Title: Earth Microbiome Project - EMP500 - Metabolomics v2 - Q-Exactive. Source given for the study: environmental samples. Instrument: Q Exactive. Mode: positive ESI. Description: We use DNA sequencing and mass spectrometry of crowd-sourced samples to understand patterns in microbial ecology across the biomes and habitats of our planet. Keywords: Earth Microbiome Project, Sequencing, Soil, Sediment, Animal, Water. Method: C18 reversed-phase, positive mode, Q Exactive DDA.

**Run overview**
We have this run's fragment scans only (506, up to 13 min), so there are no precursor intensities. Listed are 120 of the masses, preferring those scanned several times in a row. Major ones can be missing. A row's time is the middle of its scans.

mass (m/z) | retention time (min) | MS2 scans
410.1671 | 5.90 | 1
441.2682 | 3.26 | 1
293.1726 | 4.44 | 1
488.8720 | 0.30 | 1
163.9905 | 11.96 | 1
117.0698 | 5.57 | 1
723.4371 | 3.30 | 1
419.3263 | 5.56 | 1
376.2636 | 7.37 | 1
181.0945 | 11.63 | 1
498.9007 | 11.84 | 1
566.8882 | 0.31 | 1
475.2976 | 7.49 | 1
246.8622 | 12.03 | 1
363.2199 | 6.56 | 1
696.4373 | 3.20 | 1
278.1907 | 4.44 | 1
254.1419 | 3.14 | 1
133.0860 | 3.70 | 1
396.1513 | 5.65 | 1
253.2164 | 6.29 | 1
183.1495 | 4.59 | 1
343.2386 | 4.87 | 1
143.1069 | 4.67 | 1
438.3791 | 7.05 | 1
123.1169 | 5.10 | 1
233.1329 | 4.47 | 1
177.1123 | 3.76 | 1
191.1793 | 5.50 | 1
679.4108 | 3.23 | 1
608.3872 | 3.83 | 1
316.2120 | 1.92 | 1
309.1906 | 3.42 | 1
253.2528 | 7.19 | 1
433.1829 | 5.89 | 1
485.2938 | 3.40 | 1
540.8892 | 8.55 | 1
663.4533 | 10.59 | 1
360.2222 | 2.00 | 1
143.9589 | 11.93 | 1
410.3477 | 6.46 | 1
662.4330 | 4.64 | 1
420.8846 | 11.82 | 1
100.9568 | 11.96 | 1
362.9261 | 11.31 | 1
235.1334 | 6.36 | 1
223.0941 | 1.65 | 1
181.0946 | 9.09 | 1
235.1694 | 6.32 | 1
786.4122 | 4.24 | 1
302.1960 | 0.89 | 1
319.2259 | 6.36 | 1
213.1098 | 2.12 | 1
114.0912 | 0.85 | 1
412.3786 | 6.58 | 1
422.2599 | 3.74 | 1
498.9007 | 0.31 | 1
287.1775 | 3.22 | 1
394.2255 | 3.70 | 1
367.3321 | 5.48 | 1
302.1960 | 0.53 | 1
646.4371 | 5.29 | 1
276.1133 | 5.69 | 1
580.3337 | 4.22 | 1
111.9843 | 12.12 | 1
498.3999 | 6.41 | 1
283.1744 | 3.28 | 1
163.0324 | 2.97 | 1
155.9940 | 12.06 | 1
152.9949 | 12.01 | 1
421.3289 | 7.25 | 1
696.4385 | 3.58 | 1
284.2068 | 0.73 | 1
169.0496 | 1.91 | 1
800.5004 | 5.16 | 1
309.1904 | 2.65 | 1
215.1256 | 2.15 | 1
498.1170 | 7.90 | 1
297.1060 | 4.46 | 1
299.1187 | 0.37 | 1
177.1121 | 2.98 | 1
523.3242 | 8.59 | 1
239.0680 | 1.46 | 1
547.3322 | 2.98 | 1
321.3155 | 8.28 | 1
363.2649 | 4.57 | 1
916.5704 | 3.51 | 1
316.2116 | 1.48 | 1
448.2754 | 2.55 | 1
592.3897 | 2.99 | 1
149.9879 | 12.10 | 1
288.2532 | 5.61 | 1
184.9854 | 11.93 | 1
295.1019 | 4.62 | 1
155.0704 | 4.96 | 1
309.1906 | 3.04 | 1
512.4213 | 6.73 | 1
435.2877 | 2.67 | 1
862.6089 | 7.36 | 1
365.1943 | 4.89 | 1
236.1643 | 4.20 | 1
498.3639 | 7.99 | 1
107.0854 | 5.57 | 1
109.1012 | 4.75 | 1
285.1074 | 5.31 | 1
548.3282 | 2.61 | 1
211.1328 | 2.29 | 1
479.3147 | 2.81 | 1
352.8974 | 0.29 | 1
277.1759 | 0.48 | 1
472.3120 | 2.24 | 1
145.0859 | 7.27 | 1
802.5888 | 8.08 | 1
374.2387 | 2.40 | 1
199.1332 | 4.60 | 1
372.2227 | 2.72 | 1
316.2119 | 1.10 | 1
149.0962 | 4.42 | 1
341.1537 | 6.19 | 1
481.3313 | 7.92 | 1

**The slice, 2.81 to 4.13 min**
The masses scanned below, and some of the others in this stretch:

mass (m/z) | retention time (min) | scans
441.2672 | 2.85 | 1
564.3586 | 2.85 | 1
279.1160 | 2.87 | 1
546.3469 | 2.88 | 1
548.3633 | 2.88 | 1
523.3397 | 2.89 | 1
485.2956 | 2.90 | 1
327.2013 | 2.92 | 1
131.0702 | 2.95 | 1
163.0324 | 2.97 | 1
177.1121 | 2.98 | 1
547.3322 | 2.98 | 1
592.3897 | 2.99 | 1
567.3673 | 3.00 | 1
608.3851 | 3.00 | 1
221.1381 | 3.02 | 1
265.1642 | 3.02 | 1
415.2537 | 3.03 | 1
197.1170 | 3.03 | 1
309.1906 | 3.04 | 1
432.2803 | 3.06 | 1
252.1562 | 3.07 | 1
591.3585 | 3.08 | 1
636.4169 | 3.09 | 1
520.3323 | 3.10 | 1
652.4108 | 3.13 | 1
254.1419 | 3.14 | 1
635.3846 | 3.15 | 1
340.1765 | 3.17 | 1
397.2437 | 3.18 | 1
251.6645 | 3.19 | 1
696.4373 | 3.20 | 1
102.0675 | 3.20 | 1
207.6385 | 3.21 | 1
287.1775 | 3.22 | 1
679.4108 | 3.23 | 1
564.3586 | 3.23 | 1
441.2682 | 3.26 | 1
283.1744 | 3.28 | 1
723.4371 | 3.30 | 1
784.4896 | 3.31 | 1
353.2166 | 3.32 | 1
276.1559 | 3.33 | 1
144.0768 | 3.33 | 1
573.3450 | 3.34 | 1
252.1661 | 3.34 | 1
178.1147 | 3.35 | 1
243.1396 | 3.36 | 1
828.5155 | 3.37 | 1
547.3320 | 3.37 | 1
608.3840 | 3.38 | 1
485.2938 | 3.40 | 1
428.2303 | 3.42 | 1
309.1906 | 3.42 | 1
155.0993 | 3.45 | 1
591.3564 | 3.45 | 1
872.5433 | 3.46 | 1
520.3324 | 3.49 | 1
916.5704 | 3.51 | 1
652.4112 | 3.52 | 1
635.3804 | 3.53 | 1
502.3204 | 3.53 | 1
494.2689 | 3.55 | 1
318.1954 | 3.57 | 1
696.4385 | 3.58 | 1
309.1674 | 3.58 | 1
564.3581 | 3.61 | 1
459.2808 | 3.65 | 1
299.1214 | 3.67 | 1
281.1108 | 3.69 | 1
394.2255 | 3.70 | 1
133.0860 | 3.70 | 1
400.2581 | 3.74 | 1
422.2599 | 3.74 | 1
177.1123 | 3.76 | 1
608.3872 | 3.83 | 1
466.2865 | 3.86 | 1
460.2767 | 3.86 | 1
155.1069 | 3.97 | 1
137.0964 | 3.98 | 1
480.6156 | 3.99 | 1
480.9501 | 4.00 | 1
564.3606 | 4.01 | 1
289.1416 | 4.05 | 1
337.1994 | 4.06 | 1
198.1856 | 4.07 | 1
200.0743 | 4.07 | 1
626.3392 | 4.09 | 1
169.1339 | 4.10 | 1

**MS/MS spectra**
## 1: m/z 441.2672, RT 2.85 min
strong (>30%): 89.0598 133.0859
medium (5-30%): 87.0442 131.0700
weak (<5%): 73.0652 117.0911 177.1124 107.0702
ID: Ion formula C20H41O10+; adduct and structure open. Confidence 1.00.
Peaks: 177.1124 C8H17O4+; 133.0859 C6H13O3+; 131.0700 C6H11O3+; 117.0911 C6H13O2+; 89.0598 C4H9O2+; 87.0442 C4H7O2+; 73.0652 C4H9O+
Candidates, with the chance of each: decaethylene glycol, OCCOCCOCCOCCOCCOCCOCCOCCOCCOCCO as [M+H-H2O]+, p=0.20; CCOCCOCCOCCOCCOCCOCCOCCOCCC(=O)OC as [M+H]+, p=0.10; C=COCCOCCOCCOCCOCCOCCOCCOCCOCCO as [M+H]+ (in silico), p=0.07; 1,4,7,10,13,16,19,22,25,28-decaoxacyclotriacontane, C1COCCOCCOCCOCCOCCOCCOCCOCCOCCO1 as [M+H]+, p=0.05; other, p=0.58

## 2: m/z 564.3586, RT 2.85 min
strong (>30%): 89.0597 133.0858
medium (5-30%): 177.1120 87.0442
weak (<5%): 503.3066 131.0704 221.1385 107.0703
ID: Formula C24H50O13, ion [M+NH4]+. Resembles dodecaethylene glycol (OCCOCCOCCOCCOCCOCCOCCOCCOCCOCCOCCOCCO) but not peak for peak; possibly an isomer.
Peaks: 503.3066 C22H47O12+ loss of C2H7NO; 221.1385 C10H21O5+; 177.1120 C8H17O4+; 133.0858 C6H13O3+; 131.0704 C6H11O3+; 89.0597 C4H9O2+; 87.0442 C4H7O2+

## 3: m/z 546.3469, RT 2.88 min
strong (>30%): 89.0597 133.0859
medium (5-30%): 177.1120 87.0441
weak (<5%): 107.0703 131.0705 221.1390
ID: C24H52NO12+; most likely C24H48O12 as [M+NH4]+. No structure assigned. Confidence 0.87.
Peaks: 177.1120 C8H17O4+; 133.0859 C6H13O3+; 89.0597 C4H9O2+; 87.0441 C4H7O2+
Candidates, with the chance of each: C=COCCOCCOCCOCCOCCOCCOCCOCCOCCOCCOCCO as [M+NH4]+, p=0.32; C1COCCOCCOCCOCCOCCOCCOCCOCCOCCOCCOCCO1 as [M+NH4]+, p=0.07; NCCOCCOCCOCCOCCOCCOCCOCCOCCOCCOCCOCCO as [M+H]+, p=0.05; C=CCOCC(O)COCCOCCOCCOCCOCCOCCOCCOCCOCCO as [M+NH4]+ (in silico), p=0.03; other, p=0.53

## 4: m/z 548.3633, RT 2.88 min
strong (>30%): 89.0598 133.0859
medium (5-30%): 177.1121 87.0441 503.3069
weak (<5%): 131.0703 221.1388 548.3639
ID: C24H54NO12+; most likely C24H50O12 as [M+NH4]+. No structure assigned. Confidence 0.95.
Peaks: 548.3639 C24H54NO12+ precursor; 503.3069 C22H47O12+ loss of C2H7N; 177.1121 C8H17O4+; 133.0859 C6H13O3+; 89.0598 C4H9O2+; 87.0441 C4H7O2+
Candidates for C24H50O12 [M+NH4]+, with the chance of each: CCOCCOCCOCCOCCOCCOCCOCCOCCOCCOCCOCCO (in silico), p=0.13; other, p=0.87

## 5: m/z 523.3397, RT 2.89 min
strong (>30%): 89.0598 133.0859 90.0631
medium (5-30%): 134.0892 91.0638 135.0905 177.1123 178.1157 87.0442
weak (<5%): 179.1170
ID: Fragments with one fitting formula: 133.0859 C6H13O3+, 89.0598 C4H9O2+, 87.0442 C4H7O2+.

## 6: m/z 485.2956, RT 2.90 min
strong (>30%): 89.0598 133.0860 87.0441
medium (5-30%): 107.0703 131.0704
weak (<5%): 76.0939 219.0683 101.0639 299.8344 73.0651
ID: Ion formula C22H45O11+; adduct and structure open. Confidence 0.97.
Peaks: 133.0860 C6H13O3+; 131.0704 C6H11O3+; 107.0703 C4H11O3+; 89.0598 C4H9O2+; 87.0441 C4H7O2+

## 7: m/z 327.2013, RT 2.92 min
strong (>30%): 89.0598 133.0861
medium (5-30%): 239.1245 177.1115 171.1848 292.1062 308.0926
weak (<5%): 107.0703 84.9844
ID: heptaethylene glycol, OCCOCCOCCOCCOCCOCCOCCO; C14H30O8, [M+H]+. No standard was run. Confidence 0.94.
Peaks: 177.1115 C8H17O4+ (piece *CCOCCOCCOCCO); 133.0861 C6H13O3+ (piece *CCOCCOCCO); 107.0703 C4H11O3+ (piece *OCCOCCO); 89.0598 C4H9O2+ (piece *CCOCCO)
Candidates for C14H30O8 [M+H]+, with the chance of each: heptaethylene glycol, OCCOCCOCCOCCOCCOCCOCCO, p=0.94; other, p=0.06

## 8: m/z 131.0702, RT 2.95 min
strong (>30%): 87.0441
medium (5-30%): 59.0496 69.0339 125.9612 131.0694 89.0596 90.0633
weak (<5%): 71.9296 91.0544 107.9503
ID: Ion formula C6H11O3+; adduct and structure open. Another ion of the same compound would help confirm this. Confidence 0.98.
Peaks: 131.0694 C6H11O3+ precursor; 89.0596 C4H9O2+ loss of C2H2O; 87.0441 C4H7O2+ loss of C2H4O; 69.0339 C4H5O+ loss of C2H6O2; 59.0496 C3H7O+ loss of C3H4O2

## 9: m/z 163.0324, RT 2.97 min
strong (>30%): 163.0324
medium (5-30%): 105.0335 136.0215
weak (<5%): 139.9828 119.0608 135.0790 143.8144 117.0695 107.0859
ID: Neutral losses: HCN to 136.0215.

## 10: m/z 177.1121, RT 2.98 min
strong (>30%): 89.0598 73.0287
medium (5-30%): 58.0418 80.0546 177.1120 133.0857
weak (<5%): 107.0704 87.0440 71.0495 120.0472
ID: Ion formula C8H17O4+; adduct and structure open. Confidence 1.00.
Peaks: 177.1120 C8H17O4+ precursor; 133.0857 C6H13O3+ loss of C2H4O; 89.0598 C4H9O2+ loss of C4H8O2; 73.0287 C3H5O2+ loss of C5H12O2

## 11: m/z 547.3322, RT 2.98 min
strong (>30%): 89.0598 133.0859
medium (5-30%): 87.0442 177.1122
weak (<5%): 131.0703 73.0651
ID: Likely dodecaethylene glycol, OCCOCCOCCOCCOCCOCCOCCOCCOCCOCCOCCOCCO (C24H50O13, [M+H]+). Confidence 0.84.
Peaks: 177.1122 C8H17O4+ (piece *CCOCCOCCOCCO); 133.0859 C6H13O3+ (piece *CCOCCOCCO); 89.0598 C4H9O2+ (piece *CCOCCO); 87.0442 C4H7O2+
Candidates for C24H50O13 [M+H]+, with the chance of each: dodecaethylene glycol, OCCOCCOCCOCCOCCOCCOCCOCCOCCOCCOCCOCCO, p=0.84; other, p=0.16

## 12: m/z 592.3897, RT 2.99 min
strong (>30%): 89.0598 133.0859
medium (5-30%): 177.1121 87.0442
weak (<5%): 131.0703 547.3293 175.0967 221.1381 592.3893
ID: C26H58NO13+; most likely C26H54O13 as [M+NH4]+. No structure assigned. Confidence 0.77. Likely class: Organooxygen compounds.
Peaks: 592.3893 C26H58NO13+ precursor; 177.1121 C8H17O4+; 133.0859 C6H13O3+; 89.0598 C4H9O2+; 87.0442 C4H7O2+
Candidates for C26H54O13 [M+NH4]+, with the chance of each: CCOCCOCCOCCOCCOCCOCCOCCOCCOCCOCCOCCOCCO, p=0.43; OCCOCCOCCOCCOCCOCCCCOCCOCCOCCOCCOCCOCCO, p=0.05; other, p=0.52

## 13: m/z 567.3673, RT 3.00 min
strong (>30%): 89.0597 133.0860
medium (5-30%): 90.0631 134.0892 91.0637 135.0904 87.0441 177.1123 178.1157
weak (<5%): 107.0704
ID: Fragments with one fitting formula: 133.0860 C6H13O3+, 89.0597 C4H9O2+, 87.0441 C4H7O2+.

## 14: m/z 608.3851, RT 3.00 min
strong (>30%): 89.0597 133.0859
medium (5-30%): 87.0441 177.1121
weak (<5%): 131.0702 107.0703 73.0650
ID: Formula C26H54O14, ion [M+NH4]+. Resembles HO-PEG13-OH (OCCOCCOCCOCCOCCOCCOCCOCCOCCOCCOCCOCCOCCO) but not peak for peak; possibly an isomer.
Peaks: 177.1121 C8H17O4+; 133.0859 C6H13O3+; 89.0597 C4H9O2+; 87.0441 C4H7O2+; 73.0650 C4H9O+

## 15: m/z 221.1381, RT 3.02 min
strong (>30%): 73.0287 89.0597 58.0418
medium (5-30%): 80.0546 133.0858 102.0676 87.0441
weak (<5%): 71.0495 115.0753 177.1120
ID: [M+H]+ of C10H20O5; best candidate, uncertain: 15-Crown-5, C1COCCOCCOCCOCCO1. Confidence 0.67. Likely class: Organooxygen compounds.
Peaks: 133.0858 C6H13O3+ loss of C4H8O2; 89.0597 C4H9O2+ loss of C6H12O3; 87.0441 C4H7O2+ loss of C6H14O3; 73.0287 C3H5O2+ loss of C7H16O3; 71.0495 C4H7O+ loss of C6H14O4
Candidates, with the chance of each: 15-Crown-5, C1COCCOCCOCCOCCO1 as [M+H]+, p=0.67; pentaethylene glycol, OCCOCCOCCOCCOCCO as [M+H-H2O]+, p=0.04; other, p=0.29

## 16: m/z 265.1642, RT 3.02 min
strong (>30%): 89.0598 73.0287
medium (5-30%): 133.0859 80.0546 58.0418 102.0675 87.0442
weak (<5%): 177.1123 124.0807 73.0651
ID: [M+H]+ of C12H24O6; best candidate, uncertain: 18-Crown-6, C1COCCOCCOCCOCCOCCO1. Confidence 0.61.
Peaks: 177.1123 C8H17O4+ loss of C4H8O2; 133.0859 C6H13O3+ loss of C6H12O3; 89.0598 C4H9O2+ loss of C8H16O4; 87.0442 C4H7O2+ loss of C8H18O4; 73.0287 C3H5O2+ loss of C9H20O4
Candidates for C12H24O6 [M+H]+, with the chance of each: 18-Crown-6, C1COCCOCCOCCOCCOCCO1, p=0.61; other, p=0.39

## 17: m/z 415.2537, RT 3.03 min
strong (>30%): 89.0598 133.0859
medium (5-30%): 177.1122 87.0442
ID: Nonaethylene glycol, OCCOCCOCCOCCOCCOCCOCCOCCOCCO; C18H38O10, [M+H]+. No standard was run. Confidence 0.92.
Peaks: 177.1122 C8H17O4+ (piece *CCOCCOCCOCCO); 133.0859 C6H13O3+ (piece *CCOCCOCCO); 89.0598 C4H9O2+ (piece *CCOCCO); 87.0442 C4H7O2+
Candidates for C18H38O10 [M+H]+, with the chance of each: Nonaethylene glycol, OCCOCCOCCOCCOCCOCCOCCOCCOCCO, p=0.92; other, p=0.08

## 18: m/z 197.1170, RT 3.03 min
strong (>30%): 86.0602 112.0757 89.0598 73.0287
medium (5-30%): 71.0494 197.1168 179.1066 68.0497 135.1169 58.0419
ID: Ion formula C11H17O3+; adduct and structure open.

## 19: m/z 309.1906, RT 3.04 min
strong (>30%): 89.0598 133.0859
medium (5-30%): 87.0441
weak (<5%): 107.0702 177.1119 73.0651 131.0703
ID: C14H29O7+; most likely C14H28O7 as [M+H]+. No structure assigned. Confidence 0.91.
Peaks: 133.0859 C6H13O3+ loss of C8H16O4; 107.0702 C4H11O3+; 89.0598 C4H9O2+; 87.0441 C4H7O2+
Candidates, with the chance of each: 21-Crown-7, C1COCCOCCOCCOCCOCCOCCO1 as [M+H]+, p=0.41; heptaethylene glycol, OCCOCCOCCOCCOCCOCCOCCO as [M+H-H2O]+, p=0.40; other, p=0.19

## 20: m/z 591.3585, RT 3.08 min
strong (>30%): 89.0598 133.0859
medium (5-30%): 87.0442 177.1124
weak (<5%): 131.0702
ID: Elutes with scan 14, and the two masses fit one molecule, C26H54O14, as [M+NH4]+ there and [M+H]+ here. Putatively HO-PEG13-OH (C26H54O14, [M+H]+): C(COCCOCCOCCOCCOCCOCCOCCOCCOCCO)OCCOCCOCCO Stereochemistry is not determined.
Peaks: 177.1124 C8H17O4+ (piece *CCOCCOCCOCCO); 133.0859 C6H13O3+ (piece *CCOCCOCCO); 131.0702 C6H11O3+; 89.0598 C4H9O2+ (piece *CCOCCO); 87.0442 C4H7O2+

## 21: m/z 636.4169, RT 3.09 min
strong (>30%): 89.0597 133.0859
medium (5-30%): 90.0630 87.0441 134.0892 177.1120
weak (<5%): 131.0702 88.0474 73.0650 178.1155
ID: C28H62NO14+; most likely C28H58O14 as [M+NH4]+. No structure assigned. Confidence 0.94.
Peaks: 177.1120 C8H17O4+; 133.0859 C6H13O3+; 89.0597 C4H9O2+; 87.0441 C4H7O2+
Candidates for C28H58O14 [M+NH4]+, with the chance of each: CCOCCOCCOCCOCCOCCOCCOCCOCCOCCOCCOCCOCCOCCO, p=0.19; OCCOCCOCCOCCOCCOCCOCCCCOCCOCCOCCOCCOCCOCCO (in silico), p=0.13; other, p=0.68

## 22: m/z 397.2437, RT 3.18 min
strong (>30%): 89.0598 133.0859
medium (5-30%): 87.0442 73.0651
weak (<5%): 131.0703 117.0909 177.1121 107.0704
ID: Ion formula probably C18H37O9+. Confidence 0.90.
Peaks: 133.0859 C6H13O3+; 131.0703 C6H11O3+; 117.0909 C6H13O2+; 89.0598 C4H9O2+; 87.0442 C4H7O2+; 73.0651 C4H9O+
Candidates, with the chance of each: Nonaethylene glycol, OCCOCCOCCOCCOCCOCCOCCOCCOCCO as [M+H-H2O]+, p=0.29; C=COCCOCCOCCOCCOCCOCCOCCOCCO as [M+H]+, p=0.23; 1,4,7,10,13,16,19,22,25-nonaoxacycloheptacosane, C1COCCOCCOCCOCCOCCOCCOCCOCCO1 as [M+H]+, p=0.11; CCOCCOCCOCCOCCOCCOCCOCCC(=O)OC as [M+H]+, p=0.06; other, p=0.31

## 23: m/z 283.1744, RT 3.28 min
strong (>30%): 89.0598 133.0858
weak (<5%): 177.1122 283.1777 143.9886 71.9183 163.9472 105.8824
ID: [M+H]+ of C12H26O7; probably Hexaethylene glycol, OCCOCCOCCOCCOCCOCCO or a near isomer. Confidence 0.81. Likely class: Organooxygen compounds.
Peaks: 283.1777 C12H27O7+ precursor; 177.1122 C8H17O4+ loss of C4H10O3; 133.0858 C6H13O3+ loss of C6H14O4; 89.0598 C4H9O2+ loss of C8H18O5
Candidates for C12H26O7 [M+H]+, with the chance of each: Hexaethylene glycol, OCCOCCOCCOCCOCCOCCO, p=0.41; other, p=0.59

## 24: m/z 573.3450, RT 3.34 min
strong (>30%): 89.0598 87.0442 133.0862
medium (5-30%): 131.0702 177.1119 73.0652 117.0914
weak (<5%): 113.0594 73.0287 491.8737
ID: Fragments with one fitting formula: 133.0862 C6H13O3+, 131.0702 C6H11O3+, 117.0914 C6H13O2+, 89.0598 C4H9O2+, 87.0442 C4H7O2+, 73.0652 C4H9O+. Tentative formulas, best first: C33H49O8+ 0.12.

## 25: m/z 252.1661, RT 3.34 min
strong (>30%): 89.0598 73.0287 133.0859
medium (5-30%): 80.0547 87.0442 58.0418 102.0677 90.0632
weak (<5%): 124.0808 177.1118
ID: Not annotated.

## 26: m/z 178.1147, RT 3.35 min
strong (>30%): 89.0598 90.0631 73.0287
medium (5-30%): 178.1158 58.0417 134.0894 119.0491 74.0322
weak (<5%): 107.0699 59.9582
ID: [M+H]+ of C8H16O4; best candidate, uncertain: 12-Crown-4, C1COCCOCCOCCO1. What was isolated is the M+1 isotope of that ion. Confidence 0.64.

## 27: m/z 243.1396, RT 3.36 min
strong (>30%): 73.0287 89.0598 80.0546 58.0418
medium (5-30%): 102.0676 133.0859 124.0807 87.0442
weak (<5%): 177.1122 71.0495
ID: Fragments with one fitting formula: 89.0598 C4H9O2+, 87.0442 C4H7O2+, 73.0287 C3H5O2+.

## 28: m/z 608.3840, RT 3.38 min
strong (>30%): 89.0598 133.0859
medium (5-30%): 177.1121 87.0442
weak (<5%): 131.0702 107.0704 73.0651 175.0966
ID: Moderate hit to HO-PEG13-OH, OCCOCCOCCOCCOCCOCCOCCOCCOCCOCCOCCOCCOCCO; C26H54O14 as [M+NH4]+. The formula is firmer than the structure.
Peaks: 177.1121 C8H17O4+; 133.0859 C6H13O3+; 89.0598 C4H9O2+; 87.0442 C4H7O2+; 73.0651 C4H9O+

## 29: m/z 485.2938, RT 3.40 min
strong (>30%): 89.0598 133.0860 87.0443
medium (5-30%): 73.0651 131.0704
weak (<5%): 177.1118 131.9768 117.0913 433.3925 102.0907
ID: Ion formula C22H45O11+; adduct and structure open. Confidence 0.97.
Peaks: 177.1118 C8H17O4+; 133.0860 C6H13O3+; 131.0704 C6H11O3+; 89.0598 C4H9O2+; 87.0443 C4H7O2+; 73.0651 C4H9O+

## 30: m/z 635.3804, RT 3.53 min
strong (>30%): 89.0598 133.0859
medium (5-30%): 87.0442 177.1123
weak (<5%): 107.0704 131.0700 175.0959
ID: Tentative formulas, best first: C35H55O10+ 0.69. If right, neutral C35H54O10, [M+H]+. If C35H55O10+: assigned ions: 107.0704 C4H11O3+, 87.0442 C4H7O2+.

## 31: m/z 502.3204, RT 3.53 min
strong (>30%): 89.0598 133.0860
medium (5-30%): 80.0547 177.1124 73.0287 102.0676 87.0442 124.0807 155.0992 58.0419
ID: Ion formula C22H48NO11+; adduct and structure open. Confidence 1.00.
Peaks: 177.1124 C8H17O4+; 133.0860 C6H13O3+; 89.0598 C4H9O2+; 87.0442 C4H7O2+; 73.0287 C3H5O2+
Candidates, with the chance of each: NCCOCCOCCOCCOCCOCCOCCOCCOCCOCCOCCO as [M+H]+, p=0.14; C=COCCOCCOCCOCCOCCOCCOCCOCCOCCOCCO as [M+NH4]+, p=0.14; 1,4,7,10,13,16,19,22,25,28,31-undecaoxacyclotritriacontane, C1COCCOCCOCCOCCOCCOCCOCCOCCOCCOCCO1 as [M+NH4]+, p=0.06; CC(C)(C)OC(=O)COCCOCCOCCOCCOCCOCCOCCOCCO as [M+NH4]+, p=0.03; other, p=0.63

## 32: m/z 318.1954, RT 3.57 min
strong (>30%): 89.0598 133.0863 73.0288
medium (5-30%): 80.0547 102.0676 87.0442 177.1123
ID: Fragments with one fitting formula: 89.0598 C4H9O2+, 87.0442 C4H7O2+, 73.0288 C3H5O2+.

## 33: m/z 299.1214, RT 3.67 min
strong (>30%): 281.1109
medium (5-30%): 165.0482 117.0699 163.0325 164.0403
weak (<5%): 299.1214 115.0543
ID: [M+H]+ of C17H18N2OS; best candidate, uncertain: Cc1ccc2nc(SCC(C)(O)c3ccccc3)[nH]c2c1. Confidence 0.62. Likely class: Benzimidazoles.
Peaks: 299.1214 C17H19N2OS+ precursor; 281.1109 C17H17N2S+ loss of H2O; 165.0482 C8H9N2S+ loss of C9H10O; 164.0403 C8H8N2S+•; 163.0325 C8H7N2S+ loss of C9H12O; 117.0699 C9H9+ loss of C8H10N2OS
Candidates for C17H18N2OS [M+H]+, with the chance of each: Cc1ccc2nc(SCC(C)(O)c3ccccc3)[nH]c2c1, p=0.62; other, p=0.38

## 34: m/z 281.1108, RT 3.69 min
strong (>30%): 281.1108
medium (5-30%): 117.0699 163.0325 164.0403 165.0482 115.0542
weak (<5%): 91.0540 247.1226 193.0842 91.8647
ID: Appears at about the same time as scan 33, and the two masses fit one molecule, C17H18N2OS, as [M+H]+ there and [M+H-H2O]+ here. So this ion is probably C17H17N2S+.
Peaks: 281.1108 C17H17N2S+ precursor; 247.1226 C17H15N2+ loss of H2S; 165.0482 C8H9N2S+ loss of C9H8; 164.0403 C8H8N2S+•; 163.0325 C8H7N2S+ loss of C9H10; 117.0699 C9H9+ loss of C8H8N2S; 115.0542 C9H7+ loss of C8H10N2S; 91.0540 C7H7+ loss of C10H10N2S

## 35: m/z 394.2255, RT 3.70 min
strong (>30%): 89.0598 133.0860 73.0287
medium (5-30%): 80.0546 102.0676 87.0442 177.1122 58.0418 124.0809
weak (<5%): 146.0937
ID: Fragments with one fitting formula: 133.0860 C6H13O3+, 89.0598 C4H9O2+, 87.0442 C4H7O2+, 73.0287 C3H5O2+. Tentative formulas, best first: C18H36NO6S+ 0.16.

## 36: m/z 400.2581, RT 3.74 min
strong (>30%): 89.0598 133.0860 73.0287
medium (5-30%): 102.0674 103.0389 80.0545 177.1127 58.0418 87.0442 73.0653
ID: Fragments with one fitting formula: 133.0860 C6H13O3+, 103.0389 C4H7O3+, 89.0598 C4H9O2+, 87.0442 C4H7O2+, 73.0653 C4H9O+, 73.0287 C3H5O2+.

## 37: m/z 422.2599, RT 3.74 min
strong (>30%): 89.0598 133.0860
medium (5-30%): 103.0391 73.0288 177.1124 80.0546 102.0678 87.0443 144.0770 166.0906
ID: Fragments with one fitting formula: 133.0860 C6H13O3+, 103.0391 C4H7O3+, 89.0598 C4H9O2+, 87.0443 C4H7O2+, 73.0288 C3H5O2+.

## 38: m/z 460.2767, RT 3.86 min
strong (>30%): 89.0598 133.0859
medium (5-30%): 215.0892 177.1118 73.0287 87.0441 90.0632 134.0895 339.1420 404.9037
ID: C19H42NO11+; most likely C19H38O11 as [M+NH4]+. No structure assigned. Confidence 0.92.
Peaks: 177.1118 C8H17O4+; 133.0859 C6H13O3+; 89.0598 C4H9O2+; 87.0441 C4H7O2+; 73.0287 C3H5O2+
Candidates for C19H38O11 [M+NH4]+, with the chance of each: O=COCCOCCOCCOCCOCCOCCOCCOCCOCCO (in silico), p=0.21; other, p=0.79

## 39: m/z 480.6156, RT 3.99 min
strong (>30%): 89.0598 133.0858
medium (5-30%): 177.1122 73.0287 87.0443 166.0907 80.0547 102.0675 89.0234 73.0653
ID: Fragments with one fitting formula: 133.0858 C6H13O3+, 89.0598 C4H9O2+, 89.0234 C3H5O3+, 87.0443 C4H7O2+, 73.0653 C4H9O+, 73.0287 C3H5O2+.

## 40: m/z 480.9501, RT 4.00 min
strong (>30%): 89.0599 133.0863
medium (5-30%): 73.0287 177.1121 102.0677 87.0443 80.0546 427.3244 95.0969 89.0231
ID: Fragments with one fitting formula: 133.0863 C6H13O3+, 89.0599 C4H9O2+, 89.0231 C3H5O3+, 87.0443 C4H7O2+, 73.0287 C3H5O2+.

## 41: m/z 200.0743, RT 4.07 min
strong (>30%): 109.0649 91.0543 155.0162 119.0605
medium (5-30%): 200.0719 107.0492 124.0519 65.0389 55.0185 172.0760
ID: Ion formula C9H14NO2S+; adduct and structure open. Confidence 1.00. Likely class: Benzene and substituted derivatives.
Peaks: 200.0719 C9H14NO2S+ precursor; 155.0162 C7H7O2S+ loss of C2H7N; 124.0519 C7H8O2+•; 109.0649 C7H9O+ loss of C2H5NOS; 107.0492 C7H7O+ loss of C2H7NOS; 91.0543 C7H7+ loss of C2H7NO2S; 65.0389 C5H5+ loss of C4H9NO2S; 55.0185 C3H3O+ loss of C6H11NOS

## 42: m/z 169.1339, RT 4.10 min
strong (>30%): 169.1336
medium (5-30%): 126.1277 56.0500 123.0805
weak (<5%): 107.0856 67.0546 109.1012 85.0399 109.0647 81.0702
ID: C9H17N2O+; most likely C9H16N2O as [M+H]+. No structure assigned. Confidence 0.74.
Peaks: 169.1336 C9H17N2O+ precursor; 126.1277 C8H16N+ loss of HNCO; 123.0805 C8H11O+ loss of CH6N2; 109.1012 C8H13+ loss of CH4N2O; 109.0647 C7H9O+ loss of C2H8N2; 107.0856 C8H11+ loss of CH6N2O; 85.0399 C3H5N2O+ loss of C6H12; 81.0702 C6H9+ loss of C3H8N2O; 67.0546 C5H7+ loss of C4H10N2O; 56.0500 C3H6N+ loss of C6H11NO

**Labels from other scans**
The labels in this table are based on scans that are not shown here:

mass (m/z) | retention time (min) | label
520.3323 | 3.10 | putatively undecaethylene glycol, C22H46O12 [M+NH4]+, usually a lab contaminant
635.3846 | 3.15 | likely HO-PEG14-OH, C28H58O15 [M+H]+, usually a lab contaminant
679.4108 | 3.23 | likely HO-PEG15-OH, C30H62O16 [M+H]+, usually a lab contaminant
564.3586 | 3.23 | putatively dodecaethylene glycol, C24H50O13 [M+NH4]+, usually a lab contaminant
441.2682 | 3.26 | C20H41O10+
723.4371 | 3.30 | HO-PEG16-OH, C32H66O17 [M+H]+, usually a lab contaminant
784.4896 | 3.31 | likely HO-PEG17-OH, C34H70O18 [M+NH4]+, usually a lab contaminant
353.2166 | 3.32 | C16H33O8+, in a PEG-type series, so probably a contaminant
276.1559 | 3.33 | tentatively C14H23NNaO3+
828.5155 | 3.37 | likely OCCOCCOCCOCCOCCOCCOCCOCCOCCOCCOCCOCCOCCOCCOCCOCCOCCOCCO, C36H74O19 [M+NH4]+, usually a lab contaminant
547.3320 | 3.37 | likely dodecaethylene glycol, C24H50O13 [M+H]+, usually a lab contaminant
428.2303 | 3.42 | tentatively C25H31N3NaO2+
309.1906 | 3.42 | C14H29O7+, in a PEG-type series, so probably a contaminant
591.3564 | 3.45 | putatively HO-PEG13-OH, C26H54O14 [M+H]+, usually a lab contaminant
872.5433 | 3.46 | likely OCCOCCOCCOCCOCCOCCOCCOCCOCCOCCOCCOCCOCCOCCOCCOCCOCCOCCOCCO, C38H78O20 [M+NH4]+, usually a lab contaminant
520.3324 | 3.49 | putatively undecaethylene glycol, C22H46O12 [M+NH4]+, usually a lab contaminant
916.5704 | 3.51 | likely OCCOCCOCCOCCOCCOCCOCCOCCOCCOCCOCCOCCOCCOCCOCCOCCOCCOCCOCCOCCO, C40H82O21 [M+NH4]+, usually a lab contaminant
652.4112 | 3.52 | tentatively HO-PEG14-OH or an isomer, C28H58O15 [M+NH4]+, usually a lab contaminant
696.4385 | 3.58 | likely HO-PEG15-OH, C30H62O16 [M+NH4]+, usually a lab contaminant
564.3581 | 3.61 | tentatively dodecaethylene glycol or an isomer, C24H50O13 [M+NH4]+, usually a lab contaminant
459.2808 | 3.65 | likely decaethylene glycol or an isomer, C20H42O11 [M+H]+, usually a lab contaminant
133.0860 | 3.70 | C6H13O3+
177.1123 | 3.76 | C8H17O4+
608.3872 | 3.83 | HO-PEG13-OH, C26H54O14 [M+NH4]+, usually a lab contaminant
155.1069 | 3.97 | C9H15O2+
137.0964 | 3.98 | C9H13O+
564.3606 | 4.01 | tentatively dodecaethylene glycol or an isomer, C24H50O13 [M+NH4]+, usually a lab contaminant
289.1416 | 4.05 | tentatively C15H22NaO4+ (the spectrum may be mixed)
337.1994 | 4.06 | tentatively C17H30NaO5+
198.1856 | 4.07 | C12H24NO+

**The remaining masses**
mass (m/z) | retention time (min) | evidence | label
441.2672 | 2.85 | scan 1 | C20H41O10+
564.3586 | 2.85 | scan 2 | tentatively dodecaethylene glycol or an isomer, C24H50O13 [M+NH4]+, usually a lab contaminant
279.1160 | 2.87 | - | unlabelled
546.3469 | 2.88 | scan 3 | probably C24H48O12 [M+NH4]+
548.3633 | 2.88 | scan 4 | probably C24H50O12 [M+NH4]+, in a PEG-type series, so probably a contaminant
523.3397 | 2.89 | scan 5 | unlabelled
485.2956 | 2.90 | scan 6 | C22H45O11+
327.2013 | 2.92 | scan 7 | heptaethylene glycol, C14H30O8 [M+H]+, usually a lab contaminant
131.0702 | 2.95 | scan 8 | probably C6H11O3+
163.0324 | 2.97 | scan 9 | unlabelled
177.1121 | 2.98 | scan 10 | C8H17O4+, in a PEG-type series, so probably a contaminant
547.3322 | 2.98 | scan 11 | likely dodecaethylene glycol, C24H50O13 [M+H]+, usually a lab contaminant
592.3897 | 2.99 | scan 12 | probably C26H54O13 [M+NH4]+, in a PEG-type series, so probably a contaminant
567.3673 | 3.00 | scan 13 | unlabelled
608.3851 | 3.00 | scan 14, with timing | probably [M+NH4]+ of the molecule that gives 591.3585 (putatively HO-PEG13-OH), usually a lab contaminant
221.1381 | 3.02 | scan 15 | tentatively 15-Crown-5, C10H20O5 [M+H]+, usually a lab contaminant
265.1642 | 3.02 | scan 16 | tentatively 18-Crown-6, C12H24O6 [M+H]+, usually a lab contaminant
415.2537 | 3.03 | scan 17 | Nonaethylene glycol, C18H38O10 [M+H]+, usually a lab contaminant
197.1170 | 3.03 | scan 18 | probably C11H17O3+
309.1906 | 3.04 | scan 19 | probably C14H28O7 [M+H]+, in a PEG-type series, so probably a contaminant
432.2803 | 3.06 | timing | probably [M+NH4]+ of the molecule that gives 415.2537 (Nonaethylene glycol), usually a lab contaminant
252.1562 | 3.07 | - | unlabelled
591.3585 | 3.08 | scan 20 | putatively HO-PEG13-OH, C26H54O14 [M+H]+, usually a lab contaminant
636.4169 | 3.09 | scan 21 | probably C28H58O14 [M+NH4]+, in a PEG-type series, so probably a contaminant
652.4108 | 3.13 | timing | probably [M+NH4]+ of the molecule that gives 635.3846 (likely HO-PEG14-OH), usually a lab contaminant
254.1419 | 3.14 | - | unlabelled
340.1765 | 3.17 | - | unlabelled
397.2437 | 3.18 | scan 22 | tentatively C18H37O9+, in a PEG-type series, so probably a contaminant
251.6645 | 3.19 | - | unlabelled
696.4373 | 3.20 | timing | probably [M+NH4]+ of the molecule that gives 679.4108 (likely HO-PEG15-OH), usually a lab contaminant
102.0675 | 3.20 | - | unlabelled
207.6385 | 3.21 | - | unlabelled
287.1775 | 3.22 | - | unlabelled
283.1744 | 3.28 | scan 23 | likely Hexaethylene glycol or an isomer, C12H26O7 [M+H]+, usually a lab contaminant
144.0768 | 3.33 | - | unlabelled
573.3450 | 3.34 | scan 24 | unlabelled
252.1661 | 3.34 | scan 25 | unlabelled
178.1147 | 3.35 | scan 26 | perhaps an isotope peak of C8H17O4+
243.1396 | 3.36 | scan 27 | unlabelled
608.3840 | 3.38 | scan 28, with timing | probably [M+NH4]+ of the molecule that gives 591.3564 (putatively HO-PEG13-OH), usually a lab contaminant
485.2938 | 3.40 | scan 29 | C22H45O11+
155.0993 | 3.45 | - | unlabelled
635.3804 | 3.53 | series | probably a PEG-type polymer or detergent, in a series 44.026 Da apart in neutral mass
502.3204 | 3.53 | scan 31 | C22H48NO11+
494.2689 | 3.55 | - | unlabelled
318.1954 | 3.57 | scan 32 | unlabelled
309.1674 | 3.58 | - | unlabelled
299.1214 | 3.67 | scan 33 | tentatively Cc1ccc2nc(SCC(C)(O)c3ccccc3)[nH]c2c1, C17H18N2OS [M+H]+
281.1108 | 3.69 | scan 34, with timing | probably [M+H-H2O]+ of the molecule that gives 299.1214 (tentatively Cc1ccc2nc(SCC(C)(O)c3ccccc3)[nH]c2c1)
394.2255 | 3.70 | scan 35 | unlabelled
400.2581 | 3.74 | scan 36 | unlabelled
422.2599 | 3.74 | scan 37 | unlabelled
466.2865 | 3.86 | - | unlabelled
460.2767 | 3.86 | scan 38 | probably C19H38O11 [M+NH4]+
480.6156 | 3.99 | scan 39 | unlabelled
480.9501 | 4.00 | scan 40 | unlabelled
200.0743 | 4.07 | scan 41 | C9H14NO2S+
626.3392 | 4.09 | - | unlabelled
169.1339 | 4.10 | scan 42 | probably C9H16N2O [M+H]+

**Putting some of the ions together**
- At 3.03 min, 2 masses probably come from one molecule, Nonaethylene glycol (C18H38O10), usually a lab contaminant: 415.2537 [M+H]+ and 432.2803 [M+NH4]+.
- At 3.08 min, 2 masses probably come from one molecule, putatively HO-PEG13-OH (C26H54O14), usually a lab contaminant: 591.3585 [M+H]+ and 608.3851 [M+NH4]+.
- At 3.15 min, 2 masses probably come from one molecule, likely HO-PEG14-OH (C28H58O15), usually a lab contaminant: 635.3846 [M+H]+ and 652.4108 [M+NH4]+.
- At 3.23 min, 2 masses probably come from one molecule, likely HO-PEG15-OH (C30H62O16), usually a lab contaminant: 679.4108 [M+H]+ and 696.4373 [M+NH4]+.
- At 3.45 min, 2 masses probably come from one molecule, putatively HO-PEG13-OH (C26H54O14), usually a lab contaminant: 591.3564 [M+H]+ and 608.3840 [M+NH4]+.
- At 3.67 min, 2 masses probably come from one molecule, tentatively Cc1ccc2nc(SCC(C)(O)c3ccccc3)[nH]c2c1 (C17H18N2OS): 299.1214 [M+H]+ and 281.1108 [M+H-H2O]+.